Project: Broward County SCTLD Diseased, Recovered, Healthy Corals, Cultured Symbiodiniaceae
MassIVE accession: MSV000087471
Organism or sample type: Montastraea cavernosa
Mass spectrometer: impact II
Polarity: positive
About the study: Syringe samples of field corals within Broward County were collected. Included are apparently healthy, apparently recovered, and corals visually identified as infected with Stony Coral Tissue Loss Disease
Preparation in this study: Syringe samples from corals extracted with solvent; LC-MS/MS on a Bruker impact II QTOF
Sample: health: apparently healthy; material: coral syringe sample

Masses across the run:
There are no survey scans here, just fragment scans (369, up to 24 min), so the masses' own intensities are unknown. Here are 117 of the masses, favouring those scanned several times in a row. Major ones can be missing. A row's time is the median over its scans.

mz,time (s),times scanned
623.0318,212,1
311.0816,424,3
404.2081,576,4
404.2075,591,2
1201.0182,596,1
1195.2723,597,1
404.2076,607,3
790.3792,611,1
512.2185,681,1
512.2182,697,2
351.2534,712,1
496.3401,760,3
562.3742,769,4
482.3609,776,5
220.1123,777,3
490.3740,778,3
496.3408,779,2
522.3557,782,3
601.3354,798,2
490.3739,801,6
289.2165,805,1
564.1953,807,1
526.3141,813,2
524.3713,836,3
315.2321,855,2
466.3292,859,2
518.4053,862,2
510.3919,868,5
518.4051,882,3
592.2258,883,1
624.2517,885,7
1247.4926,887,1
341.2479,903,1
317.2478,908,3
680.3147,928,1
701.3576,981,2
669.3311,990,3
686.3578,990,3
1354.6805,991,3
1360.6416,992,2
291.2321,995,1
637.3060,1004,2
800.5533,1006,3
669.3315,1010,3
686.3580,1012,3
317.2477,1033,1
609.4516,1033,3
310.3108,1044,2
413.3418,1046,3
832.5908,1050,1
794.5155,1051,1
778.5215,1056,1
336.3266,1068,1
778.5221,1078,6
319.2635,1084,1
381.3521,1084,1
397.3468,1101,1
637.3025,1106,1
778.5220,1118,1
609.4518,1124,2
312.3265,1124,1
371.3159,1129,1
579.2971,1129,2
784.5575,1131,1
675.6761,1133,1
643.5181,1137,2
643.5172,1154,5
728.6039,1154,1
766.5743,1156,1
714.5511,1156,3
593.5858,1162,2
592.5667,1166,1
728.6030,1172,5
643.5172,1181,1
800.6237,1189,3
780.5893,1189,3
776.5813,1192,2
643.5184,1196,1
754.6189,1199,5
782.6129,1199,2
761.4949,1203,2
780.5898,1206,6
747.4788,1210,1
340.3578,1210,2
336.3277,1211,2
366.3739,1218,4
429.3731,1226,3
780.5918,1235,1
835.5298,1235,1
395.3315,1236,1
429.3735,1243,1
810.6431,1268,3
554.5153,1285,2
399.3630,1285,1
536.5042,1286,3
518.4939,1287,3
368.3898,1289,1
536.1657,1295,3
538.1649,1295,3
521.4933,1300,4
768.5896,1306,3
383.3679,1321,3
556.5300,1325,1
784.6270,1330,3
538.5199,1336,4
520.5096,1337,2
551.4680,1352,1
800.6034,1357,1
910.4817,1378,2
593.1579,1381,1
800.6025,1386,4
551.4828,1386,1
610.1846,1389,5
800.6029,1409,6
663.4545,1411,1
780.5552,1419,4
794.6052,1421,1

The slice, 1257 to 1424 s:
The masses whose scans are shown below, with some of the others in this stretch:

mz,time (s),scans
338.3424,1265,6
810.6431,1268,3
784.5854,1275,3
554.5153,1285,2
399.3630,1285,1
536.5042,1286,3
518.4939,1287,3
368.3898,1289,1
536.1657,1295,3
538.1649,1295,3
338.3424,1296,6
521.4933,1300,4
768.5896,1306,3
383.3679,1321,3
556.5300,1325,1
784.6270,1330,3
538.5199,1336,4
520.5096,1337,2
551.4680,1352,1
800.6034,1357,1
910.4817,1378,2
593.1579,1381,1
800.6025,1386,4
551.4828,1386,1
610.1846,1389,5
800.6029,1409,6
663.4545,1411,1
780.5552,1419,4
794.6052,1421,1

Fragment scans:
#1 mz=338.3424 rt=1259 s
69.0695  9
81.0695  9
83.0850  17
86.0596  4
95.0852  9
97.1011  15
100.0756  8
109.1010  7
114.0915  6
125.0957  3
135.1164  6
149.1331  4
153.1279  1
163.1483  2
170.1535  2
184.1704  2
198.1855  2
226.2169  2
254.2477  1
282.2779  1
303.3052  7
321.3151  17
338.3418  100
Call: Tentative: FA 22:1 amide (C22H43NO, [M+H]+). (fatty acid amide).
Peaks: 69.0695 C5H9+; 81.0695 C6H9+; 83.0850 C6H11+; 95.0852 C7H11+; 97.1011 C7H13+; 100.0756 C5H10NO+; 109.1010 C8H13+; 114.0915 C6H12NO+; 135.1164 C10H15+; 149.1331 C11H17+; 303.3052 C22H39+ (loss of H2O + NH3); 321.3151 C22H41O+ (loss of NH3); 338.3418 precursor

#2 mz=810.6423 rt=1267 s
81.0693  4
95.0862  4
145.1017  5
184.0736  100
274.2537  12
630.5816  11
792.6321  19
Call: Precursor ion composition C47H89NO7P+; no structure assigned.
Peaks: 81.0693 C6H9+; 145.1017 C11H13+; 184.0736 C5H15NO4P+; 274.2537 C19H32N+; 630.5816 C41H76NO3+ (loss of C6H13O4P)

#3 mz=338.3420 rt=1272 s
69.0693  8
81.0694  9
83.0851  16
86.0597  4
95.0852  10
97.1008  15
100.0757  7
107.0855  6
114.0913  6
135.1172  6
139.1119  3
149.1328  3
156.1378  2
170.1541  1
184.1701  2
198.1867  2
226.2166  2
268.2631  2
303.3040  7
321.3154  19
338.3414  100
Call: Tentative: FA 22:1 amide (C22H43NO, [M+H]+). The chain is known only by its carbons and double bonds. (fatty acid amide).
Peaks: 69.0693 C5H9+; 81.0694 C6H9+; 83.0851 C6H11+; 95.0852 C7H11+; 97.1008 C7H13+; 100.0757 C5H10NO+; 107.0855 C8H11+; 114.0913 C6H12NO+; 135.1172 C10H15+; 149.1328 C11H17+; 303.3040 C22H39+ (loss of H2O + NH3); 321.3154 C22H41O+ (loss of NH3); 338.3414 precursor

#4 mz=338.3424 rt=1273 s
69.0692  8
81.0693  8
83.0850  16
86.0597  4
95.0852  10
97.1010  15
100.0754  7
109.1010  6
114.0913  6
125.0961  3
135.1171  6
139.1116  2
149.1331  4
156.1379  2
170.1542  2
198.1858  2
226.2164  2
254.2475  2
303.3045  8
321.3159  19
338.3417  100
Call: [M+H]+ of C22H43NO. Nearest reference: FA 22:1 amide; the fit is partial. Class: fatty acid amide.
Peaks: 69.0692 C5H9+; 81.0693 C6H9+; 83.0850 C6H11+; 95.0852 C7H11+; 97.1010 C7H13+; 100.0754 C5H10NO+; 109.1010 C8H13+; 114.0913 C6H12NO+; 135.1171 C10H15+; 149.1331 C11H17+; 303.3045 C22H39+ (loss of H2O + NH3); 321.3159 C22H41O+ (loss of NH3); 338.3417 precursor

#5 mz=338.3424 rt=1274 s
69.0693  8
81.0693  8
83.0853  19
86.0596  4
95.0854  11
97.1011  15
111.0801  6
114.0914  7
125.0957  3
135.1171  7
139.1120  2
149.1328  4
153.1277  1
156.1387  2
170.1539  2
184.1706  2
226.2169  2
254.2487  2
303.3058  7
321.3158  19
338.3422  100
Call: C22H43NO, [M+H]+: FA 22:1 amide or an isomer (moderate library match). Compound class: fatty acid amide.
Peaks: 69.0693 C5H9+; 81.0693 C6H9+; 83.0853 C6H11+; 86.0596 C4H8NO+; 95.0854 C7H11+; 97.1011 C7H13+; 111.0801 C7H11O+; 114.0914 C6H12NO+; 125.0957 C8H13O+; 135.1171 C10H15+; 139.1120 C9H15O+ (loss of C13H29N); 149.1328 C11H17+; 156.1387 C9H18NO+ (loss of C13H26); 170.1539 C10H20NO+ (loss of C12H24); 226.2169 C14H28NO+ (loss of C8H16); 254.2487 C16H32NO+ (loss of C6H12); 303.3058 C22H39+ (loss of H2O + NH3); 321.3158 C22H41O+ (loss of NH3); 338.3422 precursor

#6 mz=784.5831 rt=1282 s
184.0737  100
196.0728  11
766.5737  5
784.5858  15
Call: Likely formula C44H82NO8P ([M+H]+, ion C44H83NO8P+). Class: Glycerophospholipids.
Peaks: 184.0737 C5H15NO4P+; 196.0728 C6H15NO4P+; 766.5737 C44H81NO7P+ (loss of H2O); 784.5858 precursor

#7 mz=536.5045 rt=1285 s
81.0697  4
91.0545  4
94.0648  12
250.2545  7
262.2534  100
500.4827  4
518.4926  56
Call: Composition C34H66NO3+; not identified further.
Peaks: 94.0648 C6H8N+; 262.2534 C18H32N+; 500.4827 C34H62NO+ (loss of 2 H2O); 518.4926 C34H64NO2+ (loss of H2O)

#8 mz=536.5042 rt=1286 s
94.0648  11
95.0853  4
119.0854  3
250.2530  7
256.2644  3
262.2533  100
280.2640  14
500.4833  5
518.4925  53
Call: Composition C34H66NO3+; not identified further.
Peaks: 94.0648 C6H8N+; 95.0853 C7H11+; 250.2530 C17H32N+; 262.2533 C18H32N+; 280.2640 C18H34NO+; 500.4833 C34H62NO+ (loss of 2 H2O); 518.4925 C34H64NO2+ (loss of H2O)

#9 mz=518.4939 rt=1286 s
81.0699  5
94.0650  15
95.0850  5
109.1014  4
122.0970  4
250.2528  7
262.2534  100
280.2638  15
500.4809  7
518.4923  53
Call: Composition C34H64NO2+; not identified further.
Peaks: 81.0699 C6H9+; 94.0650 C6H8N+; 95.0850 C7H11+; 109.1014 C8H13+; 122.0970 C8H12N+; 250.2528 C17H32N+; 262.2534 C18H32N+; 280.2638 C18H34NO+; 500.4809 C34H62NO+ (loss of H2O); 518.4923 precursor

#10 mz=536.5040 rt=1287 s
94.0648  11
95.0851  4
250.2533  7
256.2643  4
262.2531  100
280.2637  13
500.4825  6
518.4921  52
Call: Composition C34H66NO3+; not identified further.
Peaks: 94.0648 C6H8N+; 250.2533 C17H32N+; 262.2531 C18H32N+; 280.2637 C18H34NO+; 500.4825 C34H62NO+ (loss of 2 H2O); 518.4921 C34H64NO2+ (loss of H2O)

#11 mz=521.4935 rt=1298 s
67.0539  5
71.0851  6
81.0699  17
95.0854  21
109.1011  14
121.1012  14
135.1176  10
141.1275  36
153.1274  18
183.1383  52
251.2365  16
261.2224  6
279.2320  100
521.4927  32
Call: Level 4: C34H64O3 | [M+H]+.
Peaks: 67.0539 C5H7+; 71.0851 C5H11+; 81.0699 C6H9+; 95.0854 C7H11+; 109.1011 C8H13+; 121.1012 C9H13+; 135.1176 C10H15+; 141.1275 C9H17O+; 153.1274 C10H17O+; 183.1383 C11H19O2+; 251.2365 C17H31O+; 279.2320 C18H31O2+; 521.4927 precursor

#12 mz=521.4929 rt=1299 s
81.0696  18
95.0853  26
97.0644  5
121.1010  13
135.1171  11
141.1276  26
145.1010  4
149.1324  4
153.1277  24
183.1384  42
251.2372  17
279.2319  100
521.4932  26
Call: The ion is best explained as C34H65O3+.
Peaks: 81.0696 C6H9+; 95.0853 C7H11+; 97.0644 C6H9O+; 121.1010 C9H13+; 135.1171 C10H15+; 141.1276 C9H17O+; 153.1277 C10H17O+; 183.1384 C11H19O2+; 251.2372 C17H31O+; 279.2319 C18H31O2+; 521.4932 precursor

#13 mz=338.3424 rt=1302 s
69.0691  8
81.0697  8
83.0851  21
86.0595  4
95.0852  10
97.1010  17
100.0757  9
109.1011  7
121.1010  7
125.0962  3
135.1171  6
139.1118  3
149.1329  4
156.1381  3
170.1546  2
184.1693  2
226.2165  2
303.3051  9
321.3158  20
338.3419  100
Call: C22H43NO, [M+H]+: FA 22:1 amide or an isomer (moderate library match). The chain is known only by its carbons and double bonds. Compound class: fatty acid amide.
Peaks: 69.0691 C5H9+; 81.0697 C6H9+; 83.0851 C6H11+; 95.0852 C7H11+; 97.1010 C7H13+; 100.0757 C5H10NO+; 109.1011 C8H13+; 121.1010 C9H13+; 135.1171 C10H15+; 149.1329 C11H17+; 303.3051 C22H39+ (loss of H2O + NH3); 321.3158 C22H41O+ (loss of NH3); 338.3419 precursor

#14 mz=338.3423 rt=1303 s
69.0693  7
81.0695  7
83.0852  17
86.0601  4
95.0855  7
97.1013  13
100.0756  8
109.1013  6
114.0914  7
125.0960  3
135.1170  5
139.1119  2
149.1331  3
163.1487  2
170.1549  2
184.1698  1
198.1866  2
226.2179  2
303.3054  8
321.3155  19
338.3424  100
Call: [M+H]+ of C22H43NO. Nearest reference: FA 22:1 amide; the fit is partial. (fatty acid amide).
Peaks: 69.0693 C5H9+; 81.0695 C6H9+; 83.0852 C6H11+; 95.0855 C7H11+; 97.1013 C7H13+; 100.0756 C5H10NO+; 109.1013 C8H13+; 114.0914 C6H12NO+; 135.1170 C10H15+; 149.1331 C11H17+; 303.3054 C22H39+ (loss of H2O + NH3); 321.3155 C22H41O+ (loss of NH3); 338.3424 precursor

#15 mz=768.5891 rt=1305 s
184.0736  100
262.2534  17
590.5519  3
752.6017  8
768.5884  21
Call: ether phosphatidylcholine; PC O-36:4; C44H82NO7P; [M+H]+.
Peaks: 184.0736 C5H15NO4P+; 262.2534 C18H32N+; 768.5884 precursor

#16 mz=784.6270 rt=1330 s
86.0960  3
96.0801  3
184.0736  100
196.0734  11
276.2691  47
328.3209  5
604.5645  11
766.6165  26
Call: Formula only (level 4): ion C45H87NO7P+; adduct uncertain.
Peaks: 184.0736 C5H15NO4P+; 196.0734 C6H15NO4P+; 276.2691 C19H34N+; 328.3209 C20H42NO2+; 604.5645 C39H74NO3+ (loss of C6H13O4P)

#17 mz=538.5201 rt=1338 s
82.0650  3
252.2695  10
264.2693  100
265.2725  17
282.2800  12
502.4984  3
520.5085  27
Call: Cer 18:1;O2/16:0, C34H67NO3, [M+H]+; ceramide by its class-specific fragments.
Peaks: 252.2695 C17H34N+; 264.2693 C18H34N+; 282.2800 C18H36NO+; 520.5085 C34H66NO2+ (loss of H2O)

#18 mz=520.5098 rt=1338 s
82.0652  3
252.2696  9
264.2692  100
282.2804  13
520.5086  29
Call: Comes out with scan 17, and together they fit one molecule, C34H67NO3, as [M+H]+ there and [M+H-H2O]+ here. The ion is then C34H66NO2+.
Peaks: 252.2696 C17H34N+; 264.2692 C18H34N+; 520.5086 precursor

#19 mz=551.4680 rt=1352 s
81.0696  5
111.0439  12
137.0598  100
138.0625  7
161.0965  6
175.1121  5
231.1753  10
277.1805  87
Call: Formula only (level 4): C34H62O5, [M+H]+.
Peaks: 81.0696 C6H9+; 111.0439 C6H7O2+; 137.0598 C8H9O2+; 161.0965 C11H13O+; 175.1121 C12H15O+; 231.1753 C16H23O+; 277.1805 C17H25O3+

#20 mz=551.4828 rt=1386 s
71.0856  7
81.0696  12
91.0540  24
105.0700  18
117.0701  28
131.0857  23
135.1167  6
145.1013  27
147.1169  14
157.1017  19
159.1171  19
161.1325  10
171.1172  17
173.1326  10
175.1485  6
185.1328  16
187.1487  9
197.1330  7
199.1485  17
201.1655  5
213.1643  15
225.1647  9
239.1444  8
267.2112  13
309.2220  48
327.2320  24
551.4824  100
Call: Precursor ion composition C38H63O2+; no structure assigned.
Peaks: 71.0856 C5H11+; 81.0696 C6H9+; 91.0540 C7H7+; 105.0700 C8H9+; 117.0701 C9H9+; 131.0857 C10H11+; 135.1167 C10H15+; 145.1013 C11H13+; 147.1169 C11H15+; 157.1017 C12H13+; 159.1171 C12H15+; 161.1325 C12H17+; 171.1172 C13H15+; 173.1326 C13H17+; 175.1485 C13H19+; 185.1328 C14H17+; 187.1487 C14H19+; 197.1330 C15H17+; 199.1485 C15H19+; 213.1643 C16H21+; 225.1647 C17H21+; 267.2112 C20H27+; 309.2220 C22H29O+; 327.2320 C22H31O2+; 551.4824 precursor

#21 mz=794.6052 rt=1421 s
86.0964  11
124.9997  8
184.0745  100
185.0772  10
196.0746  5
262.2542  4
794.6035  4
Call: Lipid: PC O-38:5 (C46H84NO7P, [M+H]+).
Peaks: 86.0964 C5H12N+; 124.9997 C2H6O4P+; 196.0746 C13H10NO+; 794.6035 precursor

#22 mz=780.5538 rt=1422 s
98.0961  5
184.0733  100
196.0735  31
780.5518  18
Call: [M+H]+ of PC 36:5, C44H78NO8P (rule-based lipid annotation).
Peaks: 98.0961 C6H12N+; 184.0733 C5H15NO4P+; 196.0735 C6H15NO4P+; 780.5518 precursor

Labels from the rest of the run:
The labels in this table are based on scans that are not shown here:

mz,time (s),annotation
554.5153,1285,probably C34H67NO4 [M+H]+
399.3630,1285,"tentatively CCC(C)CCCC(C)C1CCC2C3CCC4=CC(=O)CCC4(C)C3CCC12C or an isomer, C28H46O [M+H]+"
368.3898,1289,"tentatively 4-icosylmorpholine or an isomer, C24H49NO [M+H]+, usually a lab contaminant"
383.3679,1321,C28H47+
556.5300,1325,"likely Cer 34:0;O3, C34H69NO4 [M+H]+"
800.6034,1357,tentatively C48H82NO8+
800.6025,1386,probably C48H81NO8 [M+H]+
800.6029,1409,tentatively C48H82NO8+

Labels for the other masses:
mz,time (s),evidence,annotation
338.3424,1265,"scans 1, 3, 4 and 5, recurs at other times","tentatively FA 22:1 amide or an isomer, C22H43NO [M+H]+, usually a lab contaminant (perhaps background, or a peak's tail)"
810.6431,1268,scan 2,C47H89NO7P+
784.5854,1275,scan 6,probably C44H82NO8P [M+H]+
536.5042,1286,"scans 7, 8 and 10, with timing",probably [M+H-H2O]+ of the molecule that gives 554.5153 (C34H67NO4)
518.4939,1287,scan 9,C34H64NO2+
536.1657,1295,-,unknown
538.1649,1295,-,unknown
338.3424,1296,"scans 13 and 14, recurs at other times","tentatively FA 22:1 amide or an isomer, C22H43NO [M+H]+, usually a lab contaminant (perhaps background, or a peak's tail)"
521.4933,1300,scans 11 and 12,probably C34H64O3 [M+H]+
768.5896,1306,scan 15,"PC O-36:4, C44H82NO7P [M+H]+"
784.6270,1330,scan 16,C45H87NO7P+
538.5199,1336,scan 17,"Cer 18:1;O2/16:0, C34H67NO3 [M+H]+"
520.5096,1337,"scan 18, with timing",probably [M+H-H2O]+ of the molecule that gives 538.5199 (Cer 18:1;O2/16:0)
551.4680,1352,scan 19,probably C34H62O5 [M+H]+
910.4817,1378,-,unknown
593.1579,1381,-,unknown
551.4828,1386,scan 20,C38H63O2+
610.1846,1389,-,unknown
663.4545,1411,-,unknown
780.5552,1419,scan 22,"PC 36:5, C44H78NO8P [M+H]+"
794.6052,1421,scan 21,"PC O-38:5, C46H84NO7P [M+H]+"

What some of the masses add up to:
- At 1285 s, 2 masses probably come from one molecule, C34H67NO4: 554.5153 [M+H]+ and 536.5042 [M+H-H2O]+.
- At 1336 s, 2 masses probably come from one molecule, Cer 18:1;O2/16:0 (C34H67NO3): 538.5199 [M+H]+ and 520.5096 [M+H-H2O]+.